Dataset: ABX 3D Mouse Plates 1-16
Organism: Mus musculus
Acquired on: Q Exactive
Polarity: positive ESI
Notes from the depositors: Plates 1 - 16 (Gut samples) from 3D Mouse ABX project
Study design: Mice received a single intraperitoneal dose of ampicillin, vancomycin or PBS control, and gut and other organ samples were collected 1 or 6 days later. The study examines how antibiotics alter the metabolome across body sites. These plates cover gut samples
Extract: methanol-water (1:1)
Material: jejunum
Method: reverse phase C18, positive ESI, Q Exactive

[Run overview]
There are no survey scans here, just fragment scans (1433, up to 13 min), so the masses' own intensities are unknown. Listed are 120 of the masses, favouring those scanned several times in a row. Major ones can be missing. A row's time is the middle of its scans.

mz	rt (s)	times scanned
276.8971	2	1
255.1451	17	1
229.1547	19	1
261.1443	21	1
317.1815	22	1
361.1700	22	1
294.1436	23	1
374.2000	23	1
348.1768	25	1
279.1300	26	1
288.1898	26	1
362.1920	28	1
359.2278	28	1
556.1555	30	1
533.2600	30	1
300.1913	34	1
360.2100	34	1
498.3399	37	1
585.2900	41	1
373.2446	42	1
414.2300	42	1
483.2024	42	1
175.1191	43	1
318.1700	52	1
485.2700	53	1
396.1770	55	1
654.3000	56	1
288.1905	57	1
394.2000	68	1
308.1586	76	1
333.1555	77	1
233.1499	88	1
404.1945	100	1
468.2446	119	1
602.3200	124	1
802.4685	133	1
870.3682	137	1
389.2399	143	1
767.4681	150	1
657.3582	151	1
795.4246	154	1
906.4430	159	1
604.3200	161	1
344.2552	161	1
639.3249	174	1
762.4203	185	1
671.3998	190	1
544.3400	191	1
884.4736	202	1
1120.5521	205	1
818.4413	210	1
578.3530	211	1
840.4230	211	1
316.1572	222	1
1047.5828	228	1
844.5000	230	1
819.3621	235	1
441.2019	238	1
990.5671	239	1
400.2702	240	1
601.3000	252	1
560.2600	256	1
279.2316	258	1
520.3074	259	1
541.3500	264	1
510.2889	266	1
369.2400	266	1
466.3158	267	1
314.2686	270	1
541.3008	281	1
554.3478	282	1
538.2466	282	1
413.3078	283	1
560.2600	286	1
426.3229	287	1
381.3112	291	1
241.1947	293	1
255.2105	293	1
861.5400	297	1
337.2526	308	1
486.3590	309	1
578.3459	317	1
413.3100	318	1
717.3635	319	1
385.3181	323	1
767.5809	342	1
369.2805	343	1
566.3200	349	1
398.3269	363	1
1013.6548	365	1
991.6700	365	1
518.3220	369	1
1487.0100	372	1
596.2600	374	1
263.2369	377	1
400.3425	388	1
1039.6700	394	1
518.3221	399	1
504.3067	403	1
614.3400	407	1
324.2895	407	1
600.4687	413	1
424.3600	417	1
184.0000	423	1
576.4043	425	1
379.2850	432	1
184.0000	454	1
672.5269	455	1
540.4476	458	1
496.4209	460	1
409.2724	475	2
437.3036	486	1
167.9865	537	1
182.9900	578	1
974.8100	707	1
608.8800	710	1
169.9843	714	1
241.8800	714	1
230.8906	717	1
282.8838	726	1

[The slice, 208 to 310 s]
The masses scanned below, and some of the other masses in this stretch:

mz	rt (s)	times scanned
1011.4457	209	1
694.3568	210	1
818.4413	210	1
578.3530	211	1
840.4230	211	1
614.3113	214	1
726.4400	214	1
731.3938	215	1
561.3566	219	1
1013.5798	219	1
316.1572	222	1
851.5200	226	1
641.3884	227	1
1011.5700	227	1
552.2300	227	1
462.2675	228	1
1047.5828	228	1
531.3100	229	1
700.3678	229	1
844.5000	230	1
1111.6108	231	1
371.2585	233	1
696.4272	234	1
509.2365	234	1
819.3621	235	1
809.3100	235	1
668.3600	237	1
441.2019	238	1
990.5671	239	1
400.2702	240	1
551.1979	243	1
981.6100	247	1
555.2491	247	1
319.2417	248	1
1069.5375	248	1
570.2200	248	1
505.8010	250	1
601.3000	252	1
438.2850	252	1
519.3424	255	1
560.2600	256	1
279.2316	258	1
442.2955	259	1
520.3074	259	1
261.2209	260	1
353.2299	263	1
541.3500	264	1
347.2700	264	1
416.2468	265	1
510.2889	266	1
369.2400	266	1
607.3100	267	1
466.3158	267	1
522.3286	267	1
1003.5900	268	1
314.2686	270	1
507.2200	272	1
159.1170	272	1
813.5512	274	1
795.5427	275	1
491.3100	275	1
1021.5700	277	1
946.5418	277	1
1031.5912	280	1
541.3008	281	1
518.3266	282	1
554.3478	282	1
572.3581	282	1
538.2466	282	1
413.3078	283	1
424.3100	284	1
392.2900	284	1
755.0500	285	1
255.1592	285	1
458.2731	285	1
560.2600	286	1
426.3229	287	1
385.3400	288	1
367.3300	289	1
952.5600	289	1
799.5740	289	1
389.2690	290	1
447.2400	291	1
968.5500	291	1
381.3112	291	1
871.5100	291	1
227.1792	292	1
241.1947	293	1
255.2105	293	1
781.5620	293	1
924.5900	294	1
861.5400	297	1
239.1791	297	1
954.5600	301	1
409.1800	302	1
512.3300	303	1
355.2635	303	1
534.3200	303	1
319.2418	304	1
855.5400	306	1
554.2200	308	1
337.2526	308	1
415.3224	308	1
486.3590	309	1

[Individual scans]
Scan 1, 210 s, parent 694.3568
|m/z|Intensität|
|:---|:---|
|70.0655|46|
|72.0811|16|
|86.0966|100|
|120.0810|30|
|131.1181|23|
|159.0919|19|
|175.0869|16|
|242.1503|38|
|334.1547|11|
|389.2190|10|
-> By mass alone: 159.0919 C10H11N2+, 131.1181 C6H15N2O+, 120.0810 C8H10N+, 86.0966 C5H12N+, 72.0811 C4H10N+, 70.0655 C4H8N+. Often a marker: 159.0919 (tryptophan immonium), 120.0810 (phenylalanine immonium), 86.0966 (leucine or isoleucine immonium); isomers are possible.

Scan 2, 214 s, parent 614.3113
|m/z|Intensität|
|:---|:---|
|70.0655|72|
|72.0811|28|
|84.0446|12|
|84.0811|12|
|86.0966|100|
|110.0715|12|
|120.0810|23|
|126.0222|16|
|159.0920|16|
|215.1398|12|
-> Tentative composition C30H49NO10P+. A better scan would help confirm this. (p = 0.75).
Assigned peaks: 120.0810 C8H10N+ | 86.0966 C5H12N+ | 84.0811 C5H10N+ | 84.0446 C4H6NO+ | 72.0811 C4H10N+ | 70.0655 C4H8N+

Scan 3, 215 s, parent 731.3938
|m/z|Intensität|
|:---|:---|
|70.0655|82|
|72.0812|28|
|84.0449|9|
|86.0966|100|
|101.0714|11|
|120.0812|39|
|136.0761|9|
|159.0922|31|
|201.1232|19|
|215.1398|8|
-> By mass alone: 159.0922 C10H11N2+, 136.0761 C8H10NO+, 120.0812 C8H10N+, 101.0714 C4H9N2O+, 86.0966 C5H12N+, 84.0449 C4H6NO+, 72.0812 C4H10N+, 70.0655 C4H8N+. Often a marker: 159.0922 (tryptophan immonium), 120.0812 (phenylalanine immonium), 86.0966 (leucine or isoleucine immonium); isomers are possible.

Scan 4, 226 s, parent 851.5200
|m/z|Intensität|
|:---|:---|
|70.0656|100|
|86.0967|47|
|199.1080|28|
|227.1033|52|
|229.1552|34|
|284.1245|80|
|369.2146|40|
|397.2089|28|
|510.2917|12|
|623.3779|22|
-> By mass alone: 86.0967 C5H12N+, 70.0656 C4H8N+. Often a marker: 86.0967 (leucine or isoleucine immonium), 70.0656 (proline immonium); isomers are possible.

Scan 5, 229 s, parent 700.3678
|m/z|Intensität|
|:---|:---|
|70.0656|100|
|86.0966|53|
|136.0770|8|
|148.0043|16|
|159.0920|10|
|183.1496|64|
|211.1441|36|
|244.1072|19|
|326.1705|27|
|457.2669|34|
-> Tentative composition C34H50N7O9+. (p = 0.54).
Assigned peaks: 457.2669 C21H37N4O7+ | 244.1072 C11H12N6O+• | 211.1441 C11H19N2O2+ | 183.1496 C10H19N2O+ | 159.0920 C10H11N2+ | 86.0966 C5H12N+ | 70.0656 C4H8N+

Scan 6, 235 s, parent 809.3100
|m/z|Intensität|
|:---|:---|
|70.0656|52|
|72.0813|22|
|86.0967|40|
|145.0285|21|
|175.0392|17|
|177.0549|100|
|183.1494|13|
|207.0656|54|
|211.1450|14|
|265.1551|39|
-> By mass alone: 86.0967 C5H12N+, 72.0813 C4H10N+, 70.0656 C4H8N+. Often a marker: 86.0967 (leucine or isoleucine immonium), 70.0656 (proline immonium); isomers are possible.

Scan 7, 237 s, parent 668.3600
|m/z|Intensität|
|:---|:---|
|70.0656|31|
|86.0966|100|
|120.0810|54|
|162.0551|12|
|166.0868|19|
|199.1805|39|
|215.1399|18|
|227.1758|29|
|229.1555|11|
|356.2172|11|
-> By mass alone: 120.0810 C8H10N+, 86.0966 C5H12N+, 70.0656 C4H8N+. Often a marker: 120.0810 (phenylalanine immonium), 86.0966 (leucine or isoleucine immonium), 70.0656 (proline immonium); isomers are possible.

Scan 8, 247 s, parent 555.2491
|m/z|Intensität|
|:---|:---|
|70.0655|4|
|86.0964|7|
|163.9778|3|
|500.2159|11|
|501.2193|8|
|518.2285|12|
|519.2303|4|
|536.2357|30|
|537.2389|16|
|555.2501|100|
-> Losses from the precursor: H2O to 537.2389, 3 H2O to 501.2193. By mass alone: 86.0964 C5H12N+, 70.0655 C4H8N+. Often a marker: 86.0964 (leucine or isoleucine immonium); isomers are possible.

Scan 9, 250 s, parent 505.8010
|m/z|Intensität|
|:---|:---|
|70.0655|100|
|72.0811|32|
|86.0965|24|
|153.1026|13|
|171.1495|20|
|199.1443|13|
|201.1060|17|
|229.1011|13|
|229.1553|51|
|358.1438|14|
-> By mass alone: 171.1495 C9H19N2O+, 153.1026 C8H13N2O+, 86.0965 C5H12N+, 72.0811 C4H10N+, 70.0655 C4H8N+. Often a marker: 86.0965 (leucine or isoleucine immonium), 70.0655 (proline immonium); isomers are possible.

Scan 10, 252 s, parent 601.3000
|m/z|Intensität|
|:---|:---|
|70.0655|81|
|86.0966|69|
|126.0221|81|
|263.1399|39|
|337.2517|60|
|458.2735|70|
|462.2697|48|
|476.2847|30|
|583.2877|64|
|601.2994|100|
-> By mass alone: 86.0966 C5H12N+, 70.0655 C4H8N+. Often a marker: 70.0655 (proline immonium); isomers are possible.

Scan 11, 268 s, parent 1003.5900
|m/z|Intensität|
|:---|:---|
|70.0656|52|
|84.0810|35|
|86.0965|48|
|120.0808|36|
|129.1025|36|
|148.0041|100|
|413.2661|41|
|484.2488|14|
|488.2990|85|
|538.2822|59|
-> By mass alone: 120.0808 C8H10N+, 86.0965 C5H12N+, 84.0810 C5H10N+, 70.0656 C4H8N+. Often a marker: 120.0808 (phenylalanine immonium), 86.0965 (leucine or isoleucine immonium), 84.0810 (lysine or pipecolate immonium); isomers are possible.

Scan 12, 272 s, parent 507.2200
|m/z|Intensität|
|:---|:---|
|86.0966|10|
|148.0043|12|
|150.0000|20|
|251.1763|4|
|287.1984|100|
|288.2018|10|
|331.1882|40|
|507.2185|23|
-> Losses from the precursor: C6H8O6 to 331.1882. By mass alone: 86.0966 C5H12N+.

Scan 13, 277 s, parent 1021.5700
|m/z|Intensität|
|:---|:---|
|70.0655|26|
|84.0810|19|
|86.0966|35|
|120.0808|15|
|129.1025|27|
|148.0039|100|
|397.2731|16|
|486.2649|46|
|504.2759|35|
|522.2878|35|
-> By mass alone: 120.0808 C8H10N+, 86.0966 C5H12N+, 84.0810 C5H10N+, 70.0655 C4H8N+. Often a marker: 86.0966 (leucine or isoleucine immonium), 84.0810 (lysine or pipecolate immonium), 70.0655 (proline immonium); isomers are possible.

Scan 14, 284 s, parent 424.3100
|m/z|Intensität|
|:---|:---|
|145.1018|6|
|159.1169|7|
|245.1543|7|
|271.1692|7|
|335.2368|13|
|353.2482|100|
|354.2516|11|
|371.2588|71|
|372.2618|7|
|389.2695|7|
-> By mass alone: 159.1169 C12H15+, 145.1018 C11H13+.

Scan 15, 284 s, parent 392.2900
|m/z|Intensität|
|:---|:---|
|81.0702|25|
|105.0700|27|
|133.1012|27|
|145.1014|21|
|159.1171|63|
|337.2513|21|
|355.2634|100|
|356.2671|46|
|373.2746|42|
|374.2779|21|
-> C24H39O4+; most likely C24H38O4 as [M+H]+. No structure assigned. The selected precursor is its M+1 isotope peak. (p = 0.73)

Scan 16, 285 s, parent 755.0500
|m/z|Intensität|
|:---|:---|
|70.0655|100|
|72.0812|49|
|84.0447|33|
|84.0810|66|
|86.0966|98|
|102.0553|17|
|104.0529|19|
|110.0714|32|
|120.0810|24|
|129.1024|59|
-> By mass alone: 120.0810 C8H10N+, 110.0714 C5H8N3+, 102.0553 C4H8NO2+, 86.0966 C5H12N+, 84.0810 C5H10N+, 84.0447 C4H6NO+, 72.0812 C4H10N+, 70.0655 C4H8N+. Often a marker: 120.0810 (phenylalanine immonium), 110.0714 (histidine immonium), 86.0966 (leucine or isoleucine immonium); isomers are possible.

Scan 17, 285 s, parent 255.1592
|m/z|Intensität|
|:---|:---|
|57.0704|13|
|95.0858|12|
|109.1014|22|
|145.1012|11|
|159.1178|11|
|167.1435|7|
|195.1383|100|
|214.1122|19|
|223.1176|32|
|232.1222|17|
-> C14H23O4+; most likely C14H22O4 as [M+H]+. No structure assigned. (p = 0.82).
Assigned peaks: 195.1383 C12H19O2+ loss of C2H4O2 | 167.1435 C11H19O+ loss of C3H4O3 | 159.1178 C12H15+ | 145.1012 C11H13+ | 109.1014 C8H13+ | 95.0858 C7H11+ | 57.0704 C4H9+

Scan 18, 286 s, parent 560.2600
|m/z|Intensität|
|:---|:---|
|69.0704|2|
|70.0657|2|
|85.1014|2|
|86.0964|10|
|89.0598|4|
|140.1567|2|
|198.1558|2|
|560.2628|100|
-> By mass alone: 89.0598 C4H9O2+, 86.0964 C5H12N+, 85.1014 C6H13+, 70.0657 C4H8N+, 69.0704 C5H9+. Often a marker: 89.0598 (polyethylene glycol unit), 86.0964 (leucine or isoleucine immonium), 70.0657 (proline immonium); isomers are possible. Ranked ion formulas (unconfirmed): C28H38N3O9+ 0.09.

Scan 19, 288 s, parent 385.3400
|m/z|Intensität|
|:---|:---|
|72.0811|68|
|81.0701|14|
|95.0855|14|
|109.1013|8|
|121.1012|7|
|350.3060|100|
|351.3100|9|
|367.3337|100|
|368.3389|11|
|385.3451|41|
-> By mass alone: 121.1012 C9H13+, 109.1013 C8H13+, 95.0855 C7H11+, 81.0701 C6H9+, 72.0811 C4H10N+.

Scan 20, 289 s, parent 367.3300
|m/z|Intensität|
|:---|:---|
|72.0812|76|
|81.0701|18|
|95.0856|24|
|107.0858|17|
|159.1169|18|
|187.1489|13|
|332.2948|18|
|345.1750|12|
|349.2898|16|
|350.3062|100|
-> By mass alone: 159.1169 C12H15+, 107.0858 C8H11+, 95.0856 C7H11+, 81.0701 C6H9+, 72.0812 C4H10N+.

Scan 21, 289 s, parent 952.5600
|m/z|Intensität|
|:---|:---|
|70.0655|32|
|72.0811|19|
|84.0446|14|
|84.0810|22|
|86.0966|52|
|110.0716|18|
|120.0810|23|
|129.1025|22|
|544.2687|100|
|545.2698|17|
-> By mass alone: 120.0810 C8H10N+, 110.0716 C5H8N3+, 86.0966 C5H12N+, 84.0810 C5H10N+, 84.0446 C4H6NO+, 72.0811 C4H10N+, 70.0655 C4H8N+. Often a marker: 120.0810 (phenylalanine immonium), 110.0716 (histidine immonium), 86.0966 (leucine or isoleucine immonium); isomers are possible.

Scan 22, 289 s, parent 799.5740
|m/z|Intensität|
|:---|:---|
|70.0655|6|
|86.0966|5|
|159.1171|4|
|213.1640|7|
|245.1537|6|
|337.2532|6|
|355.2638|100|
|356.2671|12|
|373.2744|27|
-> Tentative composition C48H79O9+. Another ion of the same compound would help confirm this. (p = 0.79).
Assigned peaks: 373.2744 C24H37O3+ | 355.2638 C24H35O2+ | 337.2532 C24H33O+ | 245.1537 C16H21O2+ | 213.1640 C16H21+ | 159.1171 C12H15+

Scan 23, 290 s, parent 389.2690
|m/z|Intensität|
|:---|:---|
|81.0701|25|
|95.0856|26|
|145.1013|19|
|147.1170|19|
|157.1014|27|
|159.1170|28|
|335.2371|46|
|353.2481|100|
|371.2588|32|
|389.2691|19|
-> C24H37O4+; most likely C24H40O6 as [M+H-2H2O]+. No structure assigned. (p = 0.82).
Chance of each structure: 11% 3beta,7alpha,12alpha-Trihydroxychol-5-en-24-oic Acid, CC(CCC(=O)O)C1CCC2C3C(O)C=C4CC(O)CCC4(C)C3CC(O)C12C as [M+H-H2O]+ | 5% CC(CCC(=O)O)C1CCC2C3C(O)C(O)C4CC(O)CCC4(C)C3CC(O)C12C as [M+H-2H2O]+ | 4% CC(CCC(=O)O)C1CCC2C3C(=O)C(O)C4CC(O)CCC4(C)C3CCC12C as [M+H-H2O]+ | 80% something else
Assigned peaks: 389.2691 precursor | 371.2588 C24H35O3+ loss of H2O | 353.2481 C24H33O2+ loss of 2 H2O | 335.2371 C24H31O+ loss of 3 H2O | 159.1170 C12H15+ | 157.1014 C12H13+ | 147.1170 C11H15+ | 145.1013 C11H13+ | 95.0856 C7H11+ | 81.0701 C6H9+

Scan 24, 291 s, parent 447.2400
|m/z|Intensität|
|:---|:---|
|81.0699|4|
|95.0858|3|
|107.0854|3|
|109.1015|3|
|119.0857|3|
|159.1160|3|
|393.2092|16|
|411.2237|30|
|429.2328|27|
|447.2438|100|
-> Losses from the precursor: 3 H2O to 393.2092. By mass alone: 119.0857 C9H11+, 109.1015 C8H13+, 107.0854 C8H11+, 95.0858 C7H11+, 81.0699 C6H9+.

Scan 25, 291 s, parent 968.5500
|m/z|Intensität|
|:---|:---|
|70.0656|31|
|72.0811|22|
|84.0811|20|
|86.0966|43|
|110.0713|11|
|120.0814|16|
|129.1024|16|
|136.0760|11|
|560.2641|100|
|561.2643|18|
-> By mass alone: 136.0760 C8H10NO+, 120.0814 C8H10N+, 110.0713 C5H8N3+, 86.0966 C5H12N+, 84.0811 C5H10N+, 72.0811 C4H10N+, 70.0656 C4H8N+. Often a marker: 120.0814 (phenylalanine immonium), 86.0966 (leucine or isoleucine immonium), 84.0811 (lysine or pipecolate immonium); isomers are possible.

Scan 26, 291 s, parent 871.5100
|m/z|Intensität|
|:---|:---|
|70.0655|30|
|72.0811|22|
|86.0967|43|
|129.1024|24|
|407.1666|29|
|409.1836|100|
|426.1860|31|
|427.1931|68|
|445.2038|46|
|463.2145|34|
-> By mass alone: 86.0967 C5H12N+, 72.0811 C4H10N+, 70.0655 C4H8N+. Often a marker: 86.0967 (leucine or isoleucine immonium), 70.0655 (proline immonium); isomers are possible.

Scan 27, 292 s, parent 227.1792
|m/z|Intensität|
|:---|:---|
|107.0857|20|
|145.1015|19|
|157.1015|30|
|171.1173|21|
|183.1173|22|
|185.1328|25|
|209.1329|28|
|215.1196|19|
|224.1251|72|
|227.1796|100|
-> Tentative composition C17H23+. (p = 0.65).
Assigned peaks: 227.1796 precursor | 185.1328 C14H17+ loss of C3H6 | 183.1173 C14H15+ loss of C3H8 | 171.1173 C13H15+ loss of C4H8 | 157.1015 C12H13+ loss of C5H10 | 145.1015 C11H13+ loss of C6H10 | 107.0857 C8H11+

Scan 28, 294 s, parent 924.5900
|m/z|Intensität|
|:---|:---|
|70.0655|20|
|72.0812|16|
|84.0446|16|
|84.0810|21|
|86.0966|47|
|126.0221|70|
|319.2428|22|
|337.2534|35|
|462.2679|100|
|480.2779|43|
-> By mass alone: 86.0966 C5H12N+, 84.0810 C5H10N+, 84.0446 C4H6NO+, 72.0812 C4H10N+, 70.0655 C4H8N+. Often a marker: 86.0966 (leucine or isoleucine immonium), 84.0810 (lysine or pipecolate immonium), 84.0446 (glutamate or glutamine fragment); isomers are possible.

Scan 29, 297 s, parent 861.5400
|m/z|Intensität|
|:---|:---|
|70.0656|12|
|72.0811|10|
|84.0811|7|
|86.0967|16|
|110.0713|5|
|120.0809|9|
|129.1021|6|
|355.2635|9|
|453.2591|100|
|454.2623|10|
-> By mass alone: 120.0809 C8H10N+, 110.0713 C5H8N3+, 86.0967 C5H12N+, 84.0811 C5H10N+, 72.0811 C4H10N+, 70.0656 C4H8N+. Often a marker: 86.0967 (leucine or isoleucine immonium); isomers are possible.

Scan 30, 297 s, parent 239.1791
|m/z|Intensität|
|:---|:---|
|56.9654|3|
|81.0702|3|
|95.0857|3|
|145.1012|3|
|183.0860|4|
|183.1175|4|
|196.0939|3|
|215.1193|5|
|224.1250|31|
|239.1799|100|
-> Losses from the precursor: C4H8 to 183.1175. By mass alone: 145.1012 C11H13+, 95.0857 C7H11+, 81.0702 C6H9+.

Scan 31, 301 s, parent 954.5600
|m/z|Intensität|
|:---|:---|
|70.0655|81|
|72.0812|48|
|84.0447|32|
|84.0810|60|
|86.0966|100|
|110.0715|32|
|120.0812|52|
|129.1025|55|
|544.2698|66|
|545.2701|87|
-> By mass alone: 120.0812 C8H10N+, 110.0715 C5H8N3+, 86.0966 C5H12N+, 84.0810 C5H10N+, 84.0447 C4H6NO+, 72.0812 C4H10N+, 70.0655 C4H8N+. Often a marker: 120.0812 (phenylalanine immonium), 110.0715 (histidine immonium), 86.0966 (leucine or isoleucine immonium); isomers are possible.

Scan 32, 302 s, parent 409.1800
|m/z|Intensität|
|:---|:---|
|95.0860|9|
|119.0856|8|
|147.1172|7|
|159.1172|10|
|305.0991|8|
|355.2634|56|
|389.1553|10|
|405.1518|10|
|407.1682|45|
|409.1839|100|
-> By mass alone: 159.1172 C12H15+, 147.1172 C11H15+, 119.0856 C9H11+, 95.0860 C7H11+.

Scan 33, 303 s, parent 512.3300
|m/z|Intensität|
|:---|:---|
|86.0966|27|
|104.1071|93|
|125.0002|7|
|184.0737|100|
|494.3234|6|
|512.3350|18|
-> By mass alone: 104.1071 C5H14NO+, 86.0966 C5H12N+. Often a marker: 104.1071 (choline); isomers are possible.

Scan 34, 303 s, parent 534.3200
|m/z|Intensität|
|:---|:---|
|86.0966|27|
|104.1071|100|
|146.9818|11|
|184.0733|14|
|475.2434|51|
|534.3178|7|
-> Tentatively the lipid LPC 16:0;O (C24H50NO8P, [M+Na]+). (p = 0.97).
Assigned peaks: 534.3178 precursor | 475.2434 C21H41NaO8P+ loss of C3H9N | 146.9818 C2H5NaO4P+ | 104.1071 C5H14NO+ | 86.0966 C5H12N+

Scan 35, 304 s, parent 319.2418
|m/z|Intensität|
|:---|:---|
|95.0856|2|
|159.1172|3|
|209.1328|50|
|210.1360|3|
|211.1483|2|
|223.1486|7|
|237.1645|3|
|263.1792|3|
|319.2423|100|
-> Tentative composition C24H31+. (p = 0.69).
Assigned peaks: 319.2423 precursor | 263.1792 C20H23+ loss of C4H8 | 237.1645 C18H21+ loss of C6H10 | 223.1486 C17H19+ loss of C7H12 | 211.1483 C16H19+ | 209.1328 C16H17+ | 159.1172 C12H15+ | 95.0856 C7H11+

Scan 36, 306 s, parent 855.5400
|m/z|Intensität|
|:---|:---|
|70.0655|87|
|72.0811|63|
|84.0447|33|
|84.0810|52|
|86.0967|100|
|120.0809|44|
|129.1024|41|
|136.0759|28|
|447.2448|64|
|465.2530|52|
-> By mass alone: 136.0759 C8H10NO+, 120.0809 C8H10N+, 86.0967 C5H12N+, 84.0810 C5H10N+, 84.0447 C4H6NO+, 72.0811 C4H10N+, 70.0655 C4H8N+. Often a marker: 136.0759 (tyrosine immonium), 120.0809 (phenylalanine immonium), 86.0967 (leucine or isoleucine immonium); isomers are possible.

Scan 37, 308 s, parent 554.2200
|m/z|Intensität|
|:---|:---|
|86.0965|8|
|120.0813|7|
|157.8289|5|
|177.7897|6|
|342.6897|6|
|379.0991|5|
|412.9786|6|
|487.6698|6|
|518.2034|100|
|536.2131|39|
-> Ranked ion formulas (unconfirmed): C30H38NO5P2+ 0.85. Under C30H38NO5P2+: assigned product ions: 536.2131 C30H36NO4P2+, 518.2034 C30H34NO3P2+, 120.0813 C8H10N+, 86.0965 C5H12N+.

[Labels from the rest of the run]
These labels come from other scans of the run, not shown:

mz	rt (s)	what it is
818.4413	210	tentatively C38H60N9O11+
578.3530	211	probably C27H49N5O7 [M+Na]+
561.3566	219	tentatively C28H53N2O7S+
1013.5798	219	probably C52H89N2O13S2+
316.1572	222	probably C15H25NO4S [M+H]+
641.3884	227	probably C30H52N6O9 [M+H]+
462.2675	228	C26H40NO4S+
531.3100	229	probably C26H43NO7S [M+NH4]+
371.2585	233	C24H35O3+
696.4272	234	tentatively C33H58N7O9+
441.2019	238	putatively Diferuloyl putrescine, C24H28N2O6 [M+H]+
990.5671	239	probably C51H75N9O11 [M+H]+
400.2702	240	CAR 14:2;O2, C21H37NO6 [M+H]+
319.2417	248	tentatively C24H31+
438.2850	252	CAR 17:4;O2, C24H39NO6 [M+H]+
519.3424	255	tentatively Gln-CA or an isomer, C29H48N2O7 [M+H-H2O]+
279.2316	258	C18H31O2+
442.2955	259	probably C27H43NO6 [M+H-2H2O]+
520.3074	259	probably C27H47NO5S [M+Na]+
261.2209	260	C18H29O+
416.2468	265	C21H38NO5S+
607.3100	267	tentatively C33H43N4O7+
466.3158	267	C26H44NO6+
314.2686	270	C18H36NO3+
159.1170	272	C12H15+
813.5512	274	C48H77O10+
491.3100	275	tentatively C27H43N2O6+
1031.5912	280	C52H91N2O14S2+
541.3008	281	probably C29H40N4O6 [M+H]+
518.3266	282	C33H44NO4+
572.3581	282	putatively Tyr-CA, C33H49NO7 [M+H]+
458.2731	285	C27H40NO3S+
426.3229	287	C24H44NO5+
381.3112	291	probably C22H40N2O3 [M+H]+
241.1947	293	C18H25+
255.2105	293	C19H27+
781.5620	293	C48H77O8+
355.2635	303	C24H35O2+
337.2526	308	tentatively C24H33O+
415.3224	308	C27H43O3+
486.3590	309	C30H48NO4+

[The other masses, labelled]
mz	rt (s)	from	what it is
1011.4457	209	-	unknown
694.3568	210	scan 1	unknown
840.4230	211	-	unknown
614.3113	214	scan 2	tentatively C30H49NO10P+
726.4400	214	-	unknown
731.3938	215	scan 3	unknown
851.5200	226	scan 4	unknown
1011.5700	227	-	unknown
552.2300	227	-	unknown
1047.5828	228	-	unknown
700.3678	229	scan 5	tentatively C34H50N7O9+
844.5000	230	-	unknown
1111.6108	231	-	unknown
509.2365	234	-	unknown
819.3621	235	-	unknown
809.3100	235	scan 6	unknown
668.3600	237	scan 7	unknown
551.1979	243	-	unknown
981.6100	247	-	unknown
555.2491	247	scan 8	unknown
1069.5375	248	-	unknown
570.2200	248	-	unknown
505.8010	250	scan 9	unknown
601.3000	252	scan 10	unknown
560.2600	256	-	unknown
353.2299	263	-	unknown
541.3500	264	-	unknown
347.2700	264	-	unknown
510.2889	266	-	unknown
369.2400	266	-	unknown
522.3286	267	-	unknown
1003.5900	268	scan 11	unknown
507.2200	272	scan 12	unknown
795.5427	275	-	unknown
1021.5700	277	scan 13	unknown
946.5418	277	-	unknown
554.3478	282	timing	probably [M+H-H2O]+ of the molecule that gives 572.3581 (putatively Tyr-CA)
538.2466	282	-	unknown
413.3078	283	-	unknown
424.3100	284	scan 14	unknown
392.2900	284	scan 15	perhaps an isotope peak of C24H39O4+
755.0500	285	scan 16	unknown
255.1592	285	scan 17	probably C14H22O4 [M+H]+
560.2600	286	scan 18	unknown
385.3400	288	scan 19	unknown
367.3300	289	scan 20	unknown
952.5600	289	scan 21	unknown
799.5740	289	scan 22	tentatively C48H79O9+
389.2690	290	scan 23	probably C24H40O6 [M+H-2H2O]+
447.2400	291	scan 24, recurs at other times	unknown (perhaps background, or a peak's tail)
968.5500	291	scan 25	unknown
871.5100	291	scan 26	unknown
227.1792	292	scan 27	tentatively C17H23+
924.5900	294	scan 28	unknown
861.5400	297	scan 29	unknown
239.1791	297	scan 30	unknown
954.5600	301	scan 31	unknown
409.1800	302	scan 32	unknown
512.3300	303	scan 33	unknown
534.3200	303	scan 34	tentatively LPC 16:0;O, C24H50NO8P [M+Na]+
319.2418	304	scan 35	tentatively C24H31+
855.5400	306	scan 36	unknown
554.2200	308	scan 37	unknown

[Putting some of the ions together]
- At 282 s, 2 masses probably come from one molecule, putatively Tyr-CA (C33H49NO7): 572.3581 [M+H]+ and 554.3478 [M+H-H2O]+.